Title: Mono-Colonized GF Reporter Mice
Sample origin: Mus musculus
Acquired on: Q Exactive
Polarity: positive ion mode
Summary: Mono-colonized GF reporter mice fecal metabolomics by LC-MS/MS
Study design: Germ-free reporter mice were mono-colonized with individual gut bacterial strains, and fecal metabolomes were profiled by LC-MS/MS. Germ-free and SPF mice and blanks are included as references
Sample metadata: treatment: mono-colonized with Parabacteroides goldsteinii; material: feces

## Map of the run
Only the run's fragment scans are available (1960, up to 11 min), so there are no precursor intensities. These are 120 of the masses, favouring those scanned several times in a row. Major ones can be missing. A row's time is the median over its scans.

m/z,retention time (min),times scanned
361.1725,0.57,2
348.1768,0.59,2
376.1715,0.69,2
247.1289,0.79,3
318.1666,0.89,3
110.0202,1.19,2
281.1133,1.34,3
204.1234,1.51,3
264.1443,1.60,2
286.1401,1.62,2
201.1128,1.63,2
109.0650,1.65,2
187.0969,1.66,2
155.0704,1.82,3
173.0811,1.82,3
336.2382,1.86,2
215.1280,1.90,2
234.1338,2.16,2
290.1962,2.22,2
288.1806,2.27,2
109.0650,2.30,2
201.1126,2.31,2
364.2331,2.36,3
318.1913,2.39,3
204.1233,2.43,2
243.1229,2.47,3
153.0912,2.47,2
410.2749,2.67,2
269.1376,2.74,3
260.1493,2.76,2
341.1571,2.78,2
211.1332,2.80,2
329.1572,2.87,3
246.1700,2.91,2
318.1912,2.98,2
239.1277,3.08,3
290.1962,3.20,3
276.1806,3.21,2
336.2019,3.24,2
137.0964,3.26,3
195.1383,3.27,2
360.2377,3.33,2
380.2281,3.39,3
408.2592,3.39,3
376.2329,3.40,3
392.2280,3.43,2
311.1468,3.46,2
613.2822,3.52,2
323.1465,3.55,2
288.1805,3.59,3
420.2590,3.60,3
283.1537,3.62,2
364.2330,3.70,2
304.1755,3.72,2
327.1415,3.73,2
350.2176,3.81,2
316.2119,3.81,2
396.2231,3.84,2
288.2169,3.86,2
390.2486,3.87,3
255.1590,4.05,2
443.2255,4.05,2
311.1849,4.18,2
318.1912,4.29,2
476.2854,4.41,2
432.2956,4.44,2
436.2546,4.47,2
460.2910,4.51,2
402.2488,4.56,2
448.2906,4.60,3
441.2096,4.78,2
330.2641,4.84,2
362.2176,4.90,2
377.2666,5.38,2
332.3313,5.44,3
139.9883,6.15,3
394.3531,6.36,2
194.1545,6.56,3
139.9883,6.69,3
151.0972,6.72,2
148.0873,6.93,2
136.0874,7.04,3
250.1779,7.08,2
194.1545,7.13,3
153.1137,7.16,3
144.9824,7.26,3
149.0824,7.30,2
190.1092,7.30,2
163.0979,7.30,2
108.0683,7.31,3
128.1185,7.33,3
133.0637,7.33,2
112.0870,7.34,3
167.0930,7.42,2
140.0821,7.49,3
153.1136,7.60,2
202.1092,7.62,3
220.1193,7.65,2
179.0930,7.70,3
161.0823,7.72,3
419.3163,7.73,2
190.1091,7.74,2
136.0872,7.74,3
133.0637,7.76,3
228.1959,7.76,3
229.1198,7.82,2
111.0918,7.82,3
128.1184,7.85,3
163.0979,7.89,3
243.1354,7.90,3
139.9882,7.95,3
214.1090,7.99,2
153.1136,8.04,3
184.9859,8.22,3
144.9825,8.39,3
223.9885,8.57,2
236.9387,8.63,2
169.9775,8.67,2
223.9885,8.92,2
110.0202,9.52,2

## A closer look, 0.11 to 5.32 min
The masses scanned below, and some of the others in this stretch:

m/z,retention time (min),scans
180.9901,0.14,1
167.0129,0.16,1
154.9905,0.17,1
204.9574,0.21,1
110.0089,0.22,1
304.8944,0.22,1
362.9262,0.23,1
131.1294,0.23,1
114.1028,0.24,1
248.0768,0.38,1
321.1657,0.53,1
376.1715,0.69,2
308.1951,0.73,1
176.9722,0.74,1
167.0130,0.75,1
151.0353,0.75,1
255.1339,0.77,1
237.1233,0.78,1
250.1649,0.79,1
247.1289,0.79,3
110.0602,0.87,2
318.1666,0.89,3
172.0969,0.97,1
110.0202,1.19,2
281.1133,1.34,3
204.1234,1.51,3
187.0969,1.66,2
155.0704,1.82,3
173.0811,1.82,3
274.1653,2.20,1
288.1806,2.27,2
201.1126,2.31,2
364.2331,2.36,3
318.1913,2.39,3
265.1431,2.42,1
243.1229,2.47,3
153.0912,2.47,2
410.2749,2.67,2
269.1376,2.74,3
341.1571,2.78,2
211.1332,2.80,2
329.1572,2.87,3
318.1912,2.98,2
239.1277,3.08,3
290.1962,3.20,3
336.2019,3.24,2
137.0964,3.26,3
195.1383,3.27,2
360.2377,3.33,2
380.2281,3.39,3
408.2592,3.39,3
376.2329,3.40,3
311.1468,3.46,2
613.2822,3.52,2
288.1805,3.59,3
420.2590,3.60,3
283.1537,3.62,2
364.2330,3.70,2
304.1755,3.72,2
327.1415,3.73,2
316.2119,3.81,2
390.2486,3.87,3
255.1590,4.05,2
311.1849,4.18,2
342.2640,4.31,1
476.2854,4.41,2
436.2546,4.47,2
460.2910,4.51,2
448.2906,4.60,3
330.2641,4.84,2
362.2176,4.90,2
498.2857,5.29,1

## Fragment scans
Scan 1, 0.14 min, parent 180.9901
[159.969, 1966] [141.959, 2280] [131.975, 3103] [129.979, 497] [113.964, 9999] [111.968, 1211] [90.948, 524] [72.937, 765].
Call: Likely inorganic or metal-containing ion. (p = 0.80)

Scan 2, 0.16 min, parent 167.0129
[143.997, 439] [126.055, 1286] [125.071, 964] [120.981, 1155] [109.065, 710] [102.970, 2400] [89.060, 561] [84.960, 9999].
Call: Likely calcium adduct ion: CaC5H7N2O2+. (p = 0.65)

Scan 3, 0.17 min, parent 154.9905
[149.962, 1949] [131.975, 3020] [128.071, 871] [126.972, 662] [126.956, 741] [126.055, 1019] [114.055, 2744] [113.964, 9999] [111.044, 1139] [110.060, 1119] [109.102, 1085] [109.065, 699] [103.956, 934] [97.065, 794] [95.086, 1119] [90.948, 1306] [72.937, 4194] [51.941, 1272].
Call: Likely iron adduct ion: FeC4H7N2O+. (p = 0.97)

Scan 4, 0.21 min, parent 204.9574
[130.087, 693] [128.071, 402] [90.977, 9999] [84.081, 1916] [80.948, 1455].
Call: Not annotated.

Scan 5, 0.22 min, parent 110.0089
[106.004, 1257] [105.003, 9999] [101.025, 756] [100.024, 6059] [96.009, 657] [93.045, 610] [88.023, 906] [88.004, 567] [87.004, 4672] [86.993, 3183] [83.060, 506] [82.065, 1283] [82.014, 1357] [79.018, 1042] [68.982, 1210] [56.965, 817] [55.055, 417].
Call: Likely magnesium adduct ion: MgC3H4NO2+. (p = 0.96)

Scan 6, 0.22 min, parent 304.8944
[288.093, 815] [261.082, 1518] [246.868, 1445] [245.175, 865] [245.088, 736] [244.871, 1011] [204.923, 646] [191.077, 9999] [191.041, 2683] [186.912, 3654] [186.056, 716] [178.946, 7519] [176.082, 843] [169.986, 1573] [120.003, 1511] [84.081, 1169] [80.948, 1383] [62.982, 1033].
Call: Likely inorganic or metal-containing ion. This scan alone may not settle the call. (p = 0.72)

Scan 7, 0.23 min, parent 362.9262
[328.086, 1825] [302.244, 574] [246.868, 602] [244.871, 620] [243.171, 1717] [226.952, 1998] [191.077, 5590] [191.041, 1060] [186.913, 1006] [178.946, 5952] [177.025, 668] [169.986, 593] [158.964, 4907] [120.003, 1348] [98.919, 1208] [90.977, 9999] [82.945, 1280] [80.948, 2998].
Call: Likely salt cluster ion. This scan alone may not settle the call. (p = 0.78)

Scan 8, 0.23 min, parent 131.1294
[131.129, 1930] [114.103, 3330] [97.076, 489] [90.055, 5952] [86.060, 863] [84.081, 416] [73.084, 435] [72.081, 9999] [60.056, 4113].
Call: Fragments: 114.103 C5H12N3+, 72.081 C4H10N+. Likely Agmatine, N=C(N)NCCCCN (C5H14N4, [M+H]+). (p = 0.86). Class: Organonitrogen compounds.
Candidates for C5H14N4 [M+H]+, with the chance of each: 86% Agmatine, N=C(N)NCCCCN | 14% not listed

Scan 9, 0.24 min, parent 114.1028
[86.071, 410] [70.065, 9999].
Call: Appears at about the same time as scan 8, and the two masses fit one molecule, C5H14N4, as [M+H]+ there and [M+H-NH3]+ here. That would make the ion C5H12N3+.

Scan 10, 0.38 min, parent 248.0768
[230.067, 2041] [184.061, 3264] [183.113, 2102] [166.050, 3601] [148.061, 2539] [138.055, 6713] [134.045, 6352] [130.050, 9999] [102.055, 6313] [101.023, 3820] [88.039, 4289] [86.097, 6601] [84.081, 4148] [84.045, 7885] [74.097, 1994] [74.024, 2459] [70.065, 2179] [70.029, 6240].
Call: Assigned product ions: 138.055 C7H8NO2+, 130.050 C5H8NO3+, 84.045 C4H6NO+. [M+H]+ of C9H13NO7; best candidate, uncertain: N(2)-Succinylglutamate, O=C(O)CCC(=O)NC(CCC(=O)O)C(=O)O. (p = 0.63).
Candidates for C9H13NO7 [M+H]+, with the chance of each: 63% N(2)-Succinylglutamate, O=C(O)CCC(=O)NC(CCC(=O)O)C(=O)O | 5% 2-(4-carboxybutanoylamino)butanedioic acid, O=C(O)CCCC(=O)NC(CC(=O)O)C(=O)O | 32% not listed

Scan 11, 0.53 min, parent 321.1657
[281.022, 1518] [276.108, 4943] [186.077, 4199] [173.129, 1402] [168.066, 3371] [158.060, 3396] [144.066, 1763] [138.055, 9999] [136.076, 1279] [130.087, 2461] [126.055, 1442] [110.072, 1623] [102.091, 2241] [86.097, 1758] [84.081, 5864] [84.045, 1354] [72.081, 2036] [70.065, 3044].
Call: Assigned product ions: 276.108 C11H18NO7+, 138.055 C7H8NO2+, 84.081 C5H10N+. Tentative composition C13H25N2O7+. (p = 0.58)

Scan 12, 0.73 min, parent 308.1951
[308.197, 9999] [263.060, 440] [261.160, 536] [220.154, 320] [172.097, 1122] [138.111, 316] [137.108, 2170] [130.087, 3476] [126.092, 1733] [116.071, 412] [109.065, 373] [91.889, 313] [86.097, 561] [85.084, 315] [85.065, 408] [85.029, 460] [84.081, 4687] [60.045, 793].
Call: By mass alone: 172.097 C8H14NO3+, 137.108 C8H13N2+, 130.087 C6H12NO2+, 126.092 C7H12NO+, 84.081 C5H10N+.

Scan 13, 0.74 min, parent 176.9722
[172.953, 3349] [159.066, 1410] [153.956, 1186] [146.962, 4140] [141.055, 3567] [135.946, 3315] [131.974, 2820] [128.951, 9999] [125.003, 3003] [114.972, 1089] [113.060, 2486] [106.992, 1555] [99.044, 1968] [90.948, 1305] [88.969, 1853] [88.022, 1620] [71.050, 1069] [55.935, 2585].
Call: Likely inorganic or metal-containing ion. This scan alone may not settle the call. (p = 0.78)

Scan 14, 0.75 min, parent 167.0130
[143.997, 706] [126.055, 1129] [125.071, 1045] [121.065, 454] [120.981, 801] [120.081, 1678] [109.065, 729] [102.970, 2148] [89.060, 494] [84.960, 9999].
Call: Likely calcium adduct ion: CaC5H7N2O2+. (p = 0.65)

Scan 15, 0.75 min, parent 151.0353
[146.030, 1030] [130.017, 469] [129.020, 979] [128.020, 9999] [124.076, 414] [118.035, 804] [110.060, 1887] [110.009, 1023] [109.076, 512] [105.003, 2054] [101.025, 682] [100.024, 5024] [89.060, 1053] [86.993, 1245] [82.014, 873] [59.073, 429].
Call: Likely magnesium adduct ion: MgC5H7N2O2+. (p = 0.79)

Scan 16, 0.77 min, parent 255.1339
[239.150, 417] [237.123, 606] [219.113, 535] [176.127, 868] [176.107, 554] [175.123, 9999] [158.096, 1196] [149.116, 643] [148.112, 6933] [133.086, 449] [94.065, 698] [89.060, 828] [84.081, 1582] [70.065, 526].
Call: Fragment formulas: 175.123 C11H15N2+, 148.112 C10H14N+. [M+H]+ of C12H18N2O4; best candidate, uncertain: pyrraline, NC(CCCCn1c(C=O)ccc1CO)C(=O)O. (p = 0.68). Class: Carboxylic acids and derivatives.
Candidates for C12H18N2O4 [M+H]+, with the chance of each: 68% pyrraline, NC(CCCCn1c(C=O)ccc1CO)C(=O)O | 4% NC(CCCCc1cc(CO)[nH]c1C=O)C(=O)O | 28% not listed

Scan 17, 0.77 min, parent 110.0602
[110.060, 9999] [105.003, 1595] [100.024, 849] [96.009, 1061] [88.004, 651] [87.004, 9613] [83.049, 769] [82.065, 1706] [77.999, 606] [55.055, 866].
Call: Tentative composition C6H8NO+. This spectrum alone may not be enough to confirm it. Some main peaks are unassigned, so the spectrum may be mixed.

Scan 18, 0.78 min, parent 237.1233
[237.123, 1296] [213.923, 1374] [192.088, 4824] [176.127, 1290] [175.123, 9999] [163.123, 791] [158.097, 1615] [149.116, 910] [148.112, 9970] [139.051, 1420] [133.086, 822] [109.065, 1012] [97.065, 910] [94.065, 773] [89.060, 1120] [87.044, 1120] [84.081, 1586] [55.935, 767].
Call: Elutes with scan 16, and together they fit one molecule, C12H18N2O4, as [M+H]+ there and [M+H-H2O]+ here. So this ion is probably C12H17N2O3+.
Candidates for C12H18N2O4 [M+H-H2O]+, with the chance of each: 23% pyrraline, NC(CCCCn1c(C=O)ccc1CO)C(=O)O | 77% not listed

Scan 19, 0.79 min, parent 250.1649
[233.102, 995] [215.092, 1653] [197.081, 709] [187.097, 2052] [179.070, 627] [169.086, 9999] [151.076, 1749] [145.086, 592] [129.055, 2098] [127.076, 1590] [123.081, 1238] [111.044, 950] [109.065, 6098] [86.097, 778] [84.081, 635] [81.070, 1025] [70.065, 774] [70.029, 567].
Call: C11H24NO5+; most likely C11H20O5 as [M+NH4]+. No structure assigned. (p = 0.81)

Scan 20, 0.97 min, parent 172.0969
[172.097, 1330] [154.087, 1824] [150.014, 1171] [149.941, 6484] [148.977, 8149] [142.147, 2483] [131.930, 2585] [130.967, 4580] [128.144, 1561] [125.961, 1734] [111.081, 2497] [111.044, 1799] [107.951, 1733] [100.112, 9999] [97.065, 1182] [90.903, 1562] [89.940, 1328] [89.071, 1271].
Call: Fragment formulas: 154.087 C8H12NO2+, 111.081 C7H11O+, 111.044 C6H7O2+, 100.112 C6H14N+. Composition C8H14NO3+; not identified further. Some main peaks are unassigned, so the spectrum may be mixed.

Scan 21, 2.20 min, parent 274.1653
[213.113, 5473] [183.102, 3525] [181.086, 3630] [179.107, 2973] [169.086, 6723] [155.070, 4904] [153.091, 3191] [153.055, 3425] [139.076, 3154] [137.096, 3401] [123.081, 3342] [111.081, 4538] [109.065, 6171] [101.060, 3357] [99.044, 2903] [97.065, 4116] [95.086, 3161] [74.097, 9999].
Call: Tentative composition C13H24NO5+. (p = 0.88)

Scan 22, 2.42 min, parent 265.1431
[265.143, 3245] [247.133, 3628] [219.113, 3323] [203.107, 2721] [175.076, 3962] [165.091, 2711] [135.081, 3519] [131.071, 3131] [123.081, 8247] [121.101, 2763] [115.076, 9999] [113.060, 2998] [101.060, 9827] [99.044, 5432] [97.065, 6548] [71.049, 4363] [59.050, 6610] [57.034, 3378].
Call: Losses from the precursor: H2O to 247.133. By mass alone: 115.076 C6H11O2+, 101.060 C5H9O2+, 99.044 C5H7O2+, 97.065 C6H9O+, 59.050 C3H7O+.

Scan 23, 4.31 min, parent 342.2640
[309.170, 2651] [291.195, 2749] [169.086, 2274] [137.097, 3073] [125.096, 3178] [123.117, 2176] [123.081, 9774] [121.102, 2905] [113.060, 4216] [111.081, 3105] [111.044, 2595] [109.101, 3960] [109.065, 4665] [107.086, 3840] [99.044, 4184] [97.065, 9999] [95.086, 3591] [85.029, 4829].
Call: Fragment formulas: 97.065 C6H9O+, 85.029 C4H5O2+. C19H36NO4+; most likely C19H32O4 as [M+NH4]+. No structure assigned. (p = 0.84)

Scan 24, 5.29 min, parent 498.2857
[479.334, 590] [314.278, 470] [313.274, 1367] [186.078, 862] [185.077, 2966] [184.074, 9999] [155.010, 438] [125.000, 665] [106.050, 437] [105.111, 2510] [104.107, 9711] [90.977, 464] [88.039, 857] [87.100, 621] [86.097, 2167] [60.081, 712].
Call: By mass alone: 104.107 C5H14NO+, 88.039 C3H6NO2+, 86.097 C5H12N+, 60.081 C3H10N+.

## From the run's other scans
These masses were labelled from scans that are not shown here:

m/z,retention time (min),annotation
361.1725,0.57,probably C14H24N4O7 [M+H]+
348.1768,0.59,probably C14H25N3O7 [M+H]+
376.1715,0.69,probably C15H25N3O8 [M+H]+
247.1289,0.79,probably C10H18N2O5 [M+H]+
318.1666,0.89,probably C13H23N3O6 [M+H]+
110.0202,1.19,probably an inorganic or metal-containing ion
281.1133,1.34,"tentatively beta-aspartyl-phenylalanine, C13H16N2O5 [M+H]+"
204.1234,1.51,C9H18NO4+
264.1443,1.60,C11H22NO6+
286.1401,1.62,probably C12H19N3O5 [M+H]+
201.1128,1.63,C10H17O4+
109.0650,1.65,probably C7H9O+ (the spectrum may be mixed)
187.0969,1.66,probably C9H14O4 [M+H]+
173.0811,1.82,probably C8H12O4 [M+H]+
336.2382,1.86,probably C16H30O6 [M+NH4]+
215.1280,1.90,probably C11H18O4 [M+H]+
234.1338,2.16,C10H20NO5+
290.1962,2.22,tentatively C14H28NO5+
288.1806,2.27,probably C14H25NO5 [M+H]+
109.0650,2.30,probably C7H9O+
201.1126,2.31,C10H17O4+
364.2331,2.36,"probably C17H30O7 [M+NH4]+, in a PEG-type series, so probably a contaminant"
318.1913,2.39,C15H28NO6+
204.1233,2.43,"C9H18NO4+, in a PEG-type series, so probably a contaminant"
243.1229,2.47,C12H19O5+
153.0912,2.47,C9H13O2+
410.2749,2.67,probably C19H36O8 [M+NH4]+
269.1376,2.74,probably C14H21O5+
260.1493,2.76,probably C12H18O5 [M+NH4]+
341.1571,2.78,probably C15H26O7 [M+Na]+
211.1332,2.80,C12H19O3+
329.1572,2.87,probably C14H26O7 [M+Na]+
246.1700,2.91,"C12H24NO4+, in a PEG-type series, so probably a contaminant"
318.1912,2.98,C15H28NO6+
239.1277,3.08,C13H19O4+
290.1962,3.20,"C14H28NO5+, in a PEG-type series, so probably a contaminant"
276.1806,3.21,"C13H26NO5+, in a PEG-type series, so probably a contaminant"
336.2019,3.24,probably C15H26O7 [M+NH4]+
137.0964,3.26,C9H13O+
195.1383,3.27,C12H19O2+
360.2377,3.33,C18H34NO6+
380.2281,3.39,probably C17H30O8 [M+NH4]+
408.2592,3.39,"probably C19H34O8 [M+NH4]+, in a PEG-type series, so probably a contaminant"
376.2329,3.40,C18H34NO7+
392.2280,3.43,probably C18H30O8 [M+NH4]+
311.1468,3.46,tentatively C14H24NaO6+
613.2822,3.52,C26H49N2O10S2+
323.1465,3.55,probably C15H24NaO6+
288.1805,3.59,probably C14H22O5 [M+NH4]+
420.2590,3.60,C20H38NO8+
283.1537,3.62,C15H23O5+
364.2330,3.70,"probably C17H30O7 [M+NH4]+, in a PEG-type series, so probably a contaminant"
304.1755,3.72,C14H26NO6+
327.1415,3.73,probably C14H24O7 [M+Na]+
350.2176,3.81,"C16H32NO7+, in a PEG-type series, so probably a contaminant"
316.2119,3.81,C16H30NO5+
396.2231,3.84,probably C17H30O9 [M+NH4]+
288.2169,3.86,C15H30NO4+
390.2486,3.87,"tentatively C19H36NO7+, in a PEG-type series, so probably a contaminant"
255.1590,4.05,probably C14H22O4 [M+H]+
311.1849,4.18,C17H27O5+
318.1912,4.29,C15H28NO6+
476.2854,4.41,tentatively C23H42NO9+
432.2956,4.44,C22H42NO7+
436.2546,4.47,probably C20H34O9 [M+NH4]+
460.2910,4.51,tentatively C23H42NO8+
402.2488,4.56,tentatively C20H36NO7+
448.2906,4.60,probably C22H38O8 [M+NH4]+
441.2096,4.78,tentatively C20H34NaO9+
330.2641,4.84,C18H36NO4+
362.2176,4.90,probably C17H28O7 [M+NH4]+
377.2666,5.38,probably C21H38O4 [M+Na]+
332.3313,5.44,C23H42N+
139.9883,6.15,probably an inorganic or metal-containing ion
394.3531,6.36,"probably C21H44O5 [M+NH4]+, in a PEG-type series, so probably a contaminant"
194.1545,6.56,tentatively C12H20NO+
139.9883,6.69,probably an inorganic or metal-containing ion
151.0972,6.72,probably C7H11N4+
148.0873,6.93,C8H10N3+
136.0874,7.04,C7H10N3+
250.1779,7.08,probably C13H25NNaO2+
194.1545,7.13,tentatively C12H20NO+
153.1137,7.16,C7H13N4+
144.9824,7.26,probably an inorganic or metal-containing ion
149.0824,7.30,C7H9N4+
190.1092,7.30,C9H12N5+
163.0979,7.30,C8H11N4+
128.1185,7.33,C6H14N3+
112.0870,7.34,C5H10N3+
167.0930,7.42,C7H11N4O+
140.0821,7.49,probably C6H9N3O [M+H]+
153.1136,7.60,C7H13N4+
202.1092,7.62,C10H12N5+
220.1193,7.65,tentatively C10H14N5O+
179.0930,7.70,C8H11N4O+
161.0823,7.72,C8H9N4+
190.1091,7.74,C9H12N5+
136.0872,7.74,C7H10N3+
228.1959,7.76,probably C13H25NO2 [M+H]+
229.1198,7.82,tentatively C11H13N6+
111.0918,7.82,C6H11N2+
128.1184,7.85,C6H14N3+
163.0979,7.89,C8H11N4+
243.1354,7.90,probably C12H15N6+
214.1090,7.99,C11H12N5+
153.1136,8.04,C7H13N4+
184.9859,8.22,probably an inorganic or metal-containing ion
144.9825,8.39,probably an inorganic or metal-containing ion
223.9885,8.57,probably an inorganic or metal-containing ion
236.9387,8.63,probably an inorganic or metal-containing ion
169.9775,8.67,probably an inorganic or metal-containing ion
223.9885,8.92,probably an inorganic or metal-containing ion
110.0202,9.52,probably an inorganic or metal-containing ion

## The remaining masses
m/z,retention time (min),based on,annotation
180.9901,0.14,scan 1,probably an inorganic or metal-containing ion
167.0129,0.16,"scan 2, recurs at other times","probably a calcium adduct ion (perhaps background, or a peak's tail)"
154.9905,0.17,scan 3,probably an iron adduct ion
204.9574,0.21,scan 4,no label
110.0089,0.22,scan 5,probably a magnesium adduct ion
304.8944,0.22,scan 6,probably an inorganic or metal-containing ion
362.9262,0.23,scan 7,probably a salt cluster ion
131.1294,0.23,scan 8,"likely Agmatine, C5H14N4 [M+H]+"
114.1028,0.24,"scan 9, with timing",probably [M+H-NH3]+ of the molecule that gives 131.1294 (likely Agmatine)
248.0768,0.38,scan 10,"tentatively N(2)-Succinylglutamate, C9H13NO7 [M+H]+"
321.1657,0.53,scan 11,tentatively C13H25N2O7+
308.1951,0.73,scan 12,no label
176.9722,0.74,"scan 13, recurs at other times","probably an inorganic or metal-containing ion (perhaps background, or a peak's tail)"
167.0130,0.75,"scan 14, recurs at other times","probably a calcium adduct ion (perhaps background, or a peak's tail)"
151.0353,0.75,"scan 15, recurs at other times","probably a magnesium adduct ion (perhaps background, or a peak's tail)"
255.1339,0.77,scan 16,"tentatively pyrraline, C12H18N2O4 [M+H]+"
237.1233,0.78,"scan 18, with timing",probably [M+H-H2O]+ of the molecule that gives 255.1339 (tentatively pyrraline)
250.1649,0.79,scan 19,probably C11H20O5 [M+NH4]+
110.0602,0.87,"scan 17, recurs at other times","tentatively C6H8NO+ (the spectrum may be mixed) (perhaps background, or a peak's tail)"
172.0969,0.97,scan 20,probably C8H14NO3+ (the spectrum may be mixed)
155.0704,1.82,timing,probably [M+H-H2O]+ of the molecule that gives 173.0811 (C8H12O4)
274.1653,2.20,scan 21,tentatively C13H24NO5+
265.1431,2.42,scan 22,no label
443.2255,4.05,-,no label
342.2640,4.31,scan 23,probably C19H32O4 [M+NH4]+
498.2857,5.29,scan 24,no label
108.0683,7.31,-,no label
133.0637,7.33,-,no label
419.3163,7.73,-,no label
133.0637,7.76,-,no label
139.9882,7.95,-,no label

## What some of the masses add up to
- At 0.23 min, 2 masses probably come from one molecule, likely Agmatine (C5H14N4): 131.1294 [M+H]+ and 114.1028 [M+H-NH3]+.
- At 0.77 min, 2 masses probably come from one molecule, tentatively pyrraline (C12H18N2O4): 255.1339 [M+H]+ and 237.1233 [M+H-H2O]+.
- At 1.82 min, 2 masses probably come from one molecule, C8H12O4: 173.0811 [M+H]+ and 155.0704 [M+H-H2O]+.